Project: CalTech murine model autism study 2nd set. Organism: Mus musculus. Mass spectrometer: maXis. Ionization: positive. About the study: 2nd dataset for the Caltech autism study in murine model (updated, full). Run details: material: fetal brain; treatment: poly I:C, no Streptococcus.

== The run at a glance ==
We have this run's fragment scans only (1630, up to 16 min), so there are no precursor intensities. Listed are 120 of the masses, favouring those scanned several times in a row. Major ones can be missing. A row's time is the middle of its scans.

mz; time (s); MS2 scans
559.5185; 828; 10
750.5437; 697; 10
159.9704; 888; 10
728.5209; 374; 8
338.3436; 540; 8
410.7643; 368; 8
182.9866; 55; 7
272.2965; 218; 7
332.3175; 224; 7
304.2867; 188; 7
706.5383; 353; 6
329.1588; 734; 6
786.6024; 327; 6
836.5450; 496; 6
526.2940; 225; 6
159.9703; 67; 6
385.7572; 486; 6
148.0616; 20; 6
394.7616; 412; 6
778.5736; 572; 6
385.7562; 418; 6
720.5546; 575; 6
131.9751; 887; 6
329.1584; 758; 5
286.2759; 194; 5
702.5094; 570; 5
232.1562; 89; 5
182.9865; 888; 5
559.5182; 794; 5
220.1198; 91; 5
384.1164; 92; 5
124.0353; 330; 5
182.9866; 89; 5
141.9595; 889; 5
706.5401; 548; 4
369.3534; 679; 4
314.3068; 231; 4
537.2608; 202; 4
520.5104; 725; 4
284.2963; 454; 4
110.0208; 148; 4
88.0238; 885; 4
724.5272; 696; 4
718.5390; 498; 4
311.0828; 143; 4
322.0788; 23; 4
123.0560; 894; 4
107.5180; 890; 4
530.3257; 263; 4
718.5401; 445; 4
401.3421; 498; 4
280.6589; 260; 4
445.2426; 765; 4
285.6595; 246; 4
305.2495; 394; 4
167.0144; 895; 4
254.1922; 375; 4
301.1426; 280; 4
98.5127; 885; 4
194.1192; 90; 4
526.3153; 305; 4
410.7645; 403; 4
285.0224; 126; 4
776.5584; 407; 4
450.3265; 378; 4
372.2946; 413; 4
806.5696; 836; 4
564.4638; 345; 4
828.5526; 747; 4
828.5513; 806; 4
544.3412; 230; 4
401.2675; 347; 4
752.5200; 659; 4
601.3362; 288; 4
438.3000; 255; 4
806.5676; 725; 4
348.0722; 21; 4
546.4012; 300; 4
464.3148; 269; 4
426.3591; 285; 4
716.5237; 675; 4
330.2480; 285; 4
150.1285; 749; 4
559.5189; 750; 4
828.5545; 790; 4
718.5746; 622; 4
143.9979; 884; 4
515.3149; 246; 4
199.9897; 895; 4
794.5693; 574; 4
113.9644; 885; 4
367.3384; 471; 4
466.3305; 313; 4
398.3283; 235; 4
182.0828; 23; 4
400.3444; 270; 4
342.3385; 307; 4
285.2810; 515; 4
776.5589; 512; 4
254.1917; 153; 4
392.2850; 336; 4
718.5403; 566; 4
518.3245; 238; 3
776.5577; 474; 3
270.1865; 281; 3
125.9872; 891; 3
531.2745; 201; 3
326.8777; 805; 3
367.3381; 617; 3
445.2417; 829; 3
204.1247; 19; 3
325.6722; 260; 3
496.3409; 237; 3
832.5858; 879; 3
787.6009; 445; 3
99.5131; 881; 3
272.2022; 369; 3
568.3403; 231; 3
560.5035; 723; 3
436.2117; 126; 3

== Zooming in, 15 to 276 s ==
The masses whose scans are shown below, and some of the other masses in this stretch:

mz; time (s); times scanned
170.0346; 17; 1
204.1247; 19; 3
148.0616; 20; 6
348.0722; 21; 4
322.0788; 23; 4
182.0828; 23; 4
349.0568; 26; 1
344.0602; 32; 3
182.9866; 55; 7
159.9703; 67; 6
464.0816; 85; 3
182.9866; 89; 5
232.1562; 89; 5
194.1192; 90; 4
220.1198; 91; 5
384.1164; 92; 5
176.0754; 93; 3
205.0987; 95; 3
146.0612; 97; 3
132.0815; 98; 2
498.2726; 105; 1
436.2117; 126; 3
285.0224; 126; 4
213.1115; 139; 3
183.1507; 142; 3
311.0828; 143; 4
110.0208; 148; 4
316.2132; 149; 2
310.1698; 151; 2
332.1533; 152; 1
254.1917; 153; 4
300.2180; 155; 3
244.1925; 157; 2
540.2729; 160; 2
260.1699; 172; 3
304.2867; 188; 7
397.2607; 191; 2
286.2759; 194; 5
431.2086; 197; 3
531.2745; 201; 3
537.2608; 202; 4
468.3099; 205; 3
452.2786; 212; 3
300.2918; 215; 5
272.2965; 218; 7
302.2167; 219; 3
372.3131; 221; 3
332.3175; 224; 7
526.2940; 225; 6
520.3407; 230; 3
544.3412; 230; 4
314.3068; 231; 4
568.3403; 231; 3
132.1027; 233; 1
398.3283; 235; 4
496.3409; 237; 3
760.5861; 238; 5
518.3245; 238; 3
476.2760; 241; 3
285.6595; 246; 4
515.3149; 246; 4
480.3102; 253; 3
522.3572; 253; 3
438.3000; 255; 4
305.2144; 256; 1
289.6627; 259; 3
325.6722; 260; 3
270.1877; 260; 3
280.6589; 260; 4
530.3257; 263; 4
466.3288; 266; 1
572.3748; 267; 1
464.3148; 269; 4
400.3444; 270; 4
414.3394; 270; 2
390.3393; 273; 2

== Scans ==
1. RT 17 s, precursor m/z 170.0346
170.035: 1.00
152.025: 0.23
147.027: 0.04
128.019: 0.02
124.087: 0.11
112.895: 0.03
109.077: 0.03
Precursor loses H2O to 152.025.

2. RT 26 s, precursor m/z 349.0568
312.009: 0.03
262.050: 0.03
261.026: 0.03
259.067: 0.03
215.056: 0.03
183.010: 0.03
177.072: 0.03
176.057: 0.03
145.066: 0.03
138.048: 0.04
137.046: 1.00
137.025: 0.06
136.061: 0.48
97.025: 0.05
Tentatively Inosine-5'-monophosphate, O=c1nc[nH]c2c1ncn2C1OC(COP(=O)(O)O)C(O)C1O (C10H13N4O8P, [M+H]+). Likely class: Purine nucleotides.
Possible structures for C10H13N4O8P [M+H]+ (probability): Inosine-5'-monophosphate, O=c1nc[nH]c2c1ncn2C1OC(COP(=O)(O)O)C(O)C1O, p=65%; something else, p=35%

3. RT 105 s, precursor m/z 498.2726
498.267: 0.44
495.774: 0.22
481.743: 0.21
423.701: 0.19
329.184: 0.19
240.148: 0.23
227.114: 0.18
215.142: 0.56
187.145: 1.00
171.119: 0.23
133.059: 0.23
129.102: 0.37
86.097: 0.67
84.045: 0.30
Fragments with one fitting formula: 86.097 C5H12N+, 84.045 C4H6NO+. Possible markers: 86.097 (leucine or isoleucine immonium), 84.045 (glutamate or glutamine fragment).

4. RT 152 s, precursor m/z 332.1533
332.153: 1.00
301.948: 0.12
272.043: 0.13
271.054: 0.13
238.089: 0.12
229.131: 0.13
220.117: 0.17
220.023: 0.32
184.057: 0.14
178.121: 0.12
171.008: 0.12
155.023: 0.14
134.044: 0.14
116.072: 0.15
Fragments with one fitting formula: 116.072 C5H10NO2+.

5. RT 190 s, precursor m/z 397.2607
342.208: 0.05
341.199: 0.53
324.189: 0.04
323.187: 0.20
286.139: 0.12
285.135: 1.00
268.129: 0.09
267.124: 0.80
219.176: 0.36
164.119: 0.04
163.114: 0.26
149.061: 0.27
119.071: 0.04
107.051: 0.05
Precursor loses C4H8 to 341.199. [M+H]+ of C22H36O6; a weak lead is CC(C)(C)c1cc(CCC(=O)OCC(CO)(CO)CO)cc(C(C)(C)C)c1O or something close to it. Likely class: Fatty Acyls.
Possible structures for C22H36O6 [M+H]+ (probability): CC(C)(C)c1cc(CCC(=O)OCC(CO)(CO)CO)cc(C(C)(C)C)c1O, p=45%; something else, p=55%

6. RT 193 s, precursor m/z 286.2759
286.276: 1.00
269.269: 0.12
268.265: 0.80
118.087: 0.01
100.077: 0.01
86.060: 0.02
C17H36NO2+; most likely C17H35NO2 as [M+H]+. No structure assigned.

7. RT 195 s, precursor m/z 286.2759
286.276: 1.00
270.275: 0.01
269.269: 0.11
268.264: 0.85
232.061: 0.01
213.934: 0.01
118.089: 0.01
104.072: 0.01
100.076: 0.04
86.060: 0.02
Fragment formulas: 268.264 C17H34NO+, 100.076 C5H10NO+. C17H36NO2+; most likely C17H35NO2 as [M+H]+. No structure assigned.

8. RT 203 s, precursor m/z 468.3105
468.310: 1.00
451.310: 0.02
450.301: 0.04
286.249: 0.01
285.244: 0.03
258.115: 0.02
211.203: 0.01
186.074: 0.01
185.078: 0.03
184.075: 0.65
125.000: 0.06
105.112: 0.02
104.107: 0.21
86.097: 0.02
Fragments are those of a lysophosphatidylcholine. Mass fits LPC 14:0, C22H46NO7P, as [M+H]+.

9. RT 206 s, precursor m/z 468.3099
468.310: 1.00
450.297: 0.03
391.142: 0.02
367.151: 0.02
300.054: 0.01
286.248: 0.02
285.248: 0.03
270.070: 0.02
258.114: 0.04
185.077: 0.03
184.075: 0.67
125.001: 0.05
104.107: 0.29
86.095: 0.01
[M+H]+ of LPC 14:0, C22H46NO7P (rule-based lipid annotation).

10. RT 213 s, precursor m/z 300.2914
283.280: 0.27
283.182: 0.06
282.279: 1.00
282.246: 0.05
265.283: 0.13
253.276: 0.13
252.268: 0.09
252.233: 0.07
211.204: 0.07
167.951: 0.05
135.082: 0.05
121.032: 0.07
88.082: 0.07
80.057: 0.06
Peaks explained: 282.279 C18H36NO+, 252.268 C17H34N+, 252.233 C16H30NO+. C18H38NO2+; most likely C18H37NO2 as [M+H]+. No structure assigned.

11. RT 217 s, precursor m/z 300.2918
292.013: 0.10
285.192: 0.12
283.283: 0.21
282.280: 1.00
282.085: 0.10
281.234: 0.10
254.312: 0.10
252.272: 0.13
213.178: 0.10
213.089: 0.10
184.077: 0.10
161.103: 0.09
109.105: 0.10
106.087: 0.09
Peaks explained: 282.280 C18H36NO+, 106.087 C4H12NO2+. Ion formula C18H38NO2+; adduct and structure open.

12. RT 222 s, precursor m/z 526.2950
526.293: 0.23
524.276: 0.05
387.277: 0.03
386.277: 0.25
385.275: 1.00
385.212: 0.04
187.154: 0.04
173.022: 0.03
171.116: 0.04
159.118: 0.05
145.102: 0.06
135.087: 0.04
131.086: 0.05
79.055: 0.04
Lipid: LPE 22:6 (C27H44NO7P, [M+H]+).

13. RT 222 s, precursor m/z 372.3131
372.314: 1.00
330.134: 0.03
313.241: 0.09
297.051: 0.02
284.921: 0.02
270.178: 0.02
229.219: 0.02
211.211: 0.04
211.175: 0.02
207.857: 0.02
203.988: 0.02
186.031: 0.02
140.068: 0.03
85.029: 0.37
Ion formula C21H42NO4+; adduct and structure open. Likely class: Fatty Acyls.

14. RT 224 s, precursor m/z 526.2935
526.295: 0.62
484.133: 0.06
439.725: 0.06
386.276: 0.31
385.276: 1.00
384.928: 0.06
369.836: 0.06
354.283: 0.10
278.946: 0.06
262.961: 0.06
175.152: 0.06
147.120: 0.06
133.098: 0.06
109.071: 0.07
Level 3: LPE 22:6 | C27H44NO7P | [M+H]+. Double-bond position and branching are not determined.

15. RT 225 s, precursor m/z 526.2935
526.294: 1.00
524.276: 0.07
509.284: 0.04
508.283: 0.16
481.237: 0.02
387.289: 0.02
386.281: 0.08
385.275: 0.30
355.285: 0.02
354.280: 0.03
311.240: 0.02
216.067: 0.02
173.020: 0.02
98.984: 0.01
Assigned ions: 508.283 C27H43NO6P+, 386.281 C21H41NO3P+, 311.240 C22H31O+. Lipid: LPE 22:6 (C27H44NO7P, [M+H]+).

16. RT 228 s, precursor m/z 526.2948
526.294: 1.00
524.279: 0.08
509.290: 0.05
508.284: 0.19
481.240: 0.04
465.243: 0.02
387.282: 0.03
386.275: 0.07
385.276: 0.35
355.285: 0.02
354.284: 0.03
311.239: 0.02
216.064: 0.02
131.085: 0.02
Lipid: LPE 22:6 (C27H44NO7P, [M+H]+).

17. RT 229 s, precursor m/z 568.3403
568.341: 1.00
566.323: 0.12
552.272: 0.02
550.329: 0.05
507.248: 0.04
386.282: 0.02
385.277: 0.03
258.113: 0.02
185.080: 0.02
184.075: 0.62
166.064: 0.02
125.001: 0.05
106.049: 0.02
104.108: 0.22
Fragment formulas: 550.329 C30H49NO6P+, 184.075 C12H10NO+, 104.108 C5H14NO+. Lipid: LPC 22:6 (C30H50NO7P, [M+H]+).

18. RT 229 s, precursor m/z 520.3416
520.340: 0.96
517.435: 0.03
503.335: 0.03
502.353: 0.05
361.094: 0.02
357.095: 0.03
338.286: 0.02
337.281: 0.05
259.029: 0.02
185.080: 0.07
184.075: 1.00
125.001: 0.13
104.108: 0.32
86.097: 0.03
Peaks explained: 125.001 C2H6O4P+, 104.108 C5H14NO+. [M+H]+ of LPC 18:2, C26H50NO7P (rule-based lipid annotation).

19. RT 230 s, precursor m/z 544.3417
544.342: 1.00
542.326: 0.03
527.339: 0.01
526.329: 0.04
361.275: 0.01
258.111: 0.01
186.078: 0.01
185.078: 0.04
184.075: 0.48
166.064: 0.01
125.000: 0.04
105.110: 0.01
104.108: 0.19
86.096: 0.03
Lipid: LPC 20:4 (C28H50NO7P, [M+H]+).

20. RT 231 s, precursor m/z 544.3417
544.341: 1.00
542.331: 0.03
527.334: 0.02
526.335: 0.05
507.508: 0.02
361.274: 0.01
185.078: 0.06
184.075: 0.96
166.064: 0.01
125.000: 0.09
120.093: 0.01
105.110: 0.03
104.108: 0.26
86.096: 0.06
[M+H]+ of LPC 20:4, C28H50NO7P (rule-based lipid annotation).

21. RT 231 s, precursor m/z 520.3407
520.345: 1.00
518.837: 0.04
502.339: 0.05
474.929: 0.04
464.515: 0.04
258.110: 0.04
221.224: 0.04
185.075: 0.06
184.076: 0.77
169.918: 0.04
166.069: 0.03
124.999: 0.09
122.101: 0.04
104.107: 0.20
Fragment formulas: 258.110 C8H21NO6P+, 184.076 C12H10NO+, 124.999 C2H6O4P+, 104.107 C5H14NO+. LPC 18:2, C26H50NO7P, [M+H]+; lysophosphatidylcholine by its class-specific fragments.

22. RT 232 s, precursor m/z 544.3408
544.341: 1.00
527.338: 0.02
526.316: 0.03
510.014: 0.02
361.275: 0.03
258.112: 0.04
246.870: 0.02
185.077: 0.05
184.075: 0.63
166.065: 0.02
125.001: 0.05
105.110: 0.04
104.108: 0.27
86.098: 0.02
Fragments are those of a lysophosphatidylcholine. Mass fits LPC 20:4, C28H50NO7P, as [M+H]+.

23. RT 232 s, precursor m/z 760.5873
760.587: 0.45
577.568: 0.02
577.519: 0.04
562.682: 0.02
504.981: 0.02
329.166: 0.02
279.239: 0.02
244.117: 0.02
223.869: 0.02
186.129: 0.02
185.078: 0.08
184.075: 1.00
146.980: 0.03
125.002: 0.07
Lipid PC 34:1 (C42H82NO8P, [M+H]+); chains and positions are not fixed.

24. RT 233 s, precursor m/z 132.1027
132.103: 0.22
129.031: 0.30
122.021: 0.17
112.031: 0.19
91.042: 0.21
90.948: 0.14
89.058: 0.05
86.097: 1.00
Precursor loses CH2O2 to 86.097. C6H14NO2+; most likely C6H13NO2 as [M+H]+. No structure assigned.

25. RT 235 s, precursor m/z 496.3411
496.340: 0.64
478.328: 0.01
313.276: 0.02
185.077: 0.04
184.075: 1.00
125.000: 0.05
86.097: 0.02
Ion formula C24H51NO7P+; adduct and structure open. Likely class: Glycerophospholipids.

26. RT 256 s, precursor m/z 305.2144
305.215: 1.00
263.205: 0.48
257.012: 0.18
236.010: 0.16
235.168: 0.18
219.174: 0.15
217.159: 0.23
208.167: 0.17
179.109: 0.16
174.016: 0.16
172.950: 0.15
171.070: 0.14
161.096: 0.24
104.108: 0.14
Precursor loses C2H2O to 263.205. Fragments with one fitting formula: 104.108 C5H14NO+. Possible markers: 104.108 (choline).

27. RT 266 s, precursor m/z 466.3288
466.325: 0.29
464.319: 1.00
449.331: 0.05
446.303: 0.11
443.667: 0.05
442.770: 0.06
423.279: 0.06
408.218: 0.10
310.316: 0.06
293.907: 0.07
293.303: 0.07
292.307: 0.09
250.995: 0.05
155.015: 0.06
Tentative composition C23H49NO6P+. Much of the strong signal is not assigned to this ion.

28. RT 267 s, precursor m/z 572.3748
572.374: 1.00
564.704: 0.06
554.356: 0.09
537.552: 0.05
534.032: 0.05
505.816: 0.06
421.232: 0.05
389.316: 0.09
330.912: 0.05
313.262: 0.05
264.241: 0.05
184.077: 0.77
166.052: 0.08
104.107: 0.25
C30H55NO7P+; most likely C30H54NO7P as [M+H]+. No structure assigned. Likely class: Glycerophospholipids.

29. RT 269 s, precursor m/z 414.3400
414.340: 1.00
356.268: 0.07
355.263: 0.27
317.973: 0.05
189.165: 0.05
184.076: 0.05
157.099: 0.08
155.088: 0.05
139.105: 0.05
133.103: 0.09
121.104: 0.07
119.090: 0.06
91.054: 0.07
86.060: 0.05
Tentative composition C27H44NO2+. This scan alone may not settle the call.

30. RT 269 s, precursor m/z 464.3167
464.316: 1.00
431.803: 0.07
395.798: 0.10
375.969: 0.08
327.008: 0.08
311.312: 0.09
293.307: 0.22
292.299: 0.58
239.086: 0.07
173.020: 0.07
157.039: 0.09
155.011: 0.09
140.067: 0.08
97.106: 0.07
Ion formula C23H47NO6P+; adduct and structure open. This scan alone may not settle the call.

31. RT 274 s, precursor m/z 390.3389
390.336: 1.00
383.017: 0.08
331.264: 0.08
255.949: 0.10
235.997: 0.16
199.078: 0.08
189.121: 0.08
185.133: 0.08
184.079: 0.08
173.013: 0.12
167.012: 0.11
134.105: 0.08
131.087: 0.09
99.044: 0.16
Precursor loses C3H9N to 331.264. Tentative composition C25H44NO2+. This scan alone may not settle the call.

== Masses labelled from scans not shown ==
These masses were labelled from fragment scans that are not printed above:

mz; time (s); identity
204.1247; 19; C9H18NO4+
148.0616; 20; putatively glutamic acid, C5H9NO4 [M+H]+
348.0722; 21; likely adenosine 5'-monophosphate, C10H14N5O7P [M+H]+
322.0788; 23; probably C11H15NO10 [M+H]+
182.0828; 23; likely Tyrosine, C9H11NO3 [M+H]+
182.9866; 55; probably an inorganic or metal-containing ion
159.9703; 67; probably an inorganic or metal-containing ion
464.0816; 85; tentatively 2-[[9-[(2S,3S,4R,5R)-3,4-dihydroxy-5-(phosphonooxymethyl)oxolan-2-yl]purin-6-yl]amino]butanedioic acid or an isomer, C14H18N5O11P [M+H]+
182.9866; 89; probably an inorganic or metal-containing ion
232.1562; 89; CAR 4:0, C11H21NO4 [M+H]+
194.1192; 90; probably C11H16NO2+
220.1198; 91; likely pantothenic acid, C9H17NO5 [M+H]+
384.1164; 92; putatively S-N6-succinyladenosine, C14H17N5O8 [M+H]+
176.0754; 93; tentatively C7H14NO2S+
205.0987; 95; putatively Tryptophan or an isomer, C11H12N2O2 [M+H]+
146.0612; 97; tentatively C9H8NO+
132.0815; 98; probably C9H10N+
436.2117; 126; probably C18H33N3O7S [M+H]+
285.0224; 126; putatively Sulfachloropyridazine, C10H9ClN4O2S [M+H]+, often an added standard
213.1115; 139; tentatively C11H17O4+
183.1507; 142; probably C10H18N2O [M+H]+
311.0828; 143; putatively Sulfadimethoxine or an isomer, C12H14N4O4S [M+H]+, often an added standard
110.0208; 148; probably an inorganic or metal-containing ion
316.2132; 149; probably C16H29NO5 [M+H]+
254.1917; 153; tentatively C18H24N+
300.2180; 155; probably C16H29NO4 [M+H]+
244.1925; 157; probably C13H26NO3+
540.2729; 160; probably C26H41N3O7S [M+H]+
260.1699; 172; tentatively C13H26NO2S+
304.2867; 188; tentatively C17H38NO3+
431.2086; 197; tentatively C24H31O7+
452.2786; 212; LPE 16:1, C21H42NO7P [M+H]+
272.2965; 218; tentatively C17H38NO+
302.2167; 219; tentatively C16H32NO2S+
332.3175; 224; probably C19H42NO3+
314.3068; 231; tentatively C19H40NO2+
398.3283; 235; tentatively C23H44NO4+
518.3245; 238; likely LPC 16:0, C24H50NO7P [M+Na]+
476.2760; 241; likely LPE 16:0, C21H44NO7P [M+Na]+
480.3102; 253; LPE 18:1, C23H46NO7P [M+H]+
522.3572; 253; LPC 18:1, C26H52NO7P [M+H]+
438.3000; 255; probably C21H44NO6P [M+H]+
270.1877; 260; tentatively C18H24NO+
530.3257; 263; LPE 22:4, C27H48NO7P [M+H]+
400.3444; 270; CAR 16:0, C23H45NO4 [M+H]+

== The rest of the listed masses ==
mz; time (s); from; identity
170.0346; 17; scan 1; not assigned
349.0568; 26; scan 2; tentatively Inosine-5'-monophosphate, C10H13N4O8P [M+H]+
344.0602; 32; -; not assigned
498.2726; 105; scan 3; not assigned
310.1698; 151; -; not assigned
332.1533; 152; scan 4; not assigned
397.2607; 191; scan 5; tentatively CC(C)(C)c1cc(CCC(=O)OCC(CO)(CO)CO)cc(C(C)(C)C)c1O or an isomer, C22H36O6 [M+H]+, usually a lab contaminant
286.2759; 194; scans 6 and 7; probably C17H35NO2 [M+H]+
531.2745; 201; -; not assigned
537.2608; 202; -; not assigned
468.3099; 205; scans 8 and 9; LPC 14:0, C22H46NO7P [M+H]+
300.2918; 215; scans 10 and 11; probably C18H37NO2 [M+H]+
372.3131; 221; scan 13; C21H42NO4+
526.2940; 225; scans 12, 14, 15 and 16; LPE 22:6, C27H44NO7P [M+H]+
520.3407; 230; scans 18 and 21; LPC 18:2, C26H50NO7P [M+H]+
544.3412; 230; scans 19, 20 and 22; LPC 20:4, C28H50NO7P [M+H]+
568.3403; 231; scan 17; LPC 22:6, C30H50NO7P [M+H]+
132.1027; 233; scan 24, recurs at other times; probably C6H13NO2 [M+H]+ (perhaps background, or a peak's tail)
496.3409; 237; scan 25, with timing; probably [M+H]+ of the molecule that gives 518.3245 (likely LPC 16:0)
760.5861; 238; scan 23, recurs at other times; PC 34:1, C42H82NO8P [M+H]+ (perhaps background, or a peak's tail)
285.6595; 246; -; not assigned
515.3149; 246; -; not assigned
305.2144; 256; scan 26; not assigned
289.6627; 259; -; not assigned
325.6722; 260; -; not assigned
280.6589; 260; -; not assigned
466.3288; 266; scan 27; tentatively C23H49NO6P+ (the spectrum may be mixed)
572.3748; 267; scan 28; probably C30H54NO7P [M+H]+
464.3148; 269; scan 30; probably C23H47NO6P+
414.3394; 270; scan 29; tentatively C27H44NO2+
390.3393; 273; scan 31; tentatively C25H44NO2+

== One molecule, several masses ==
- At 238 s, 2 masses probably come from one molecule, likely LPC 16:0 (C24H50NO7P): 518.3245 [M+Na]+ and 496.3409 [M+H]+.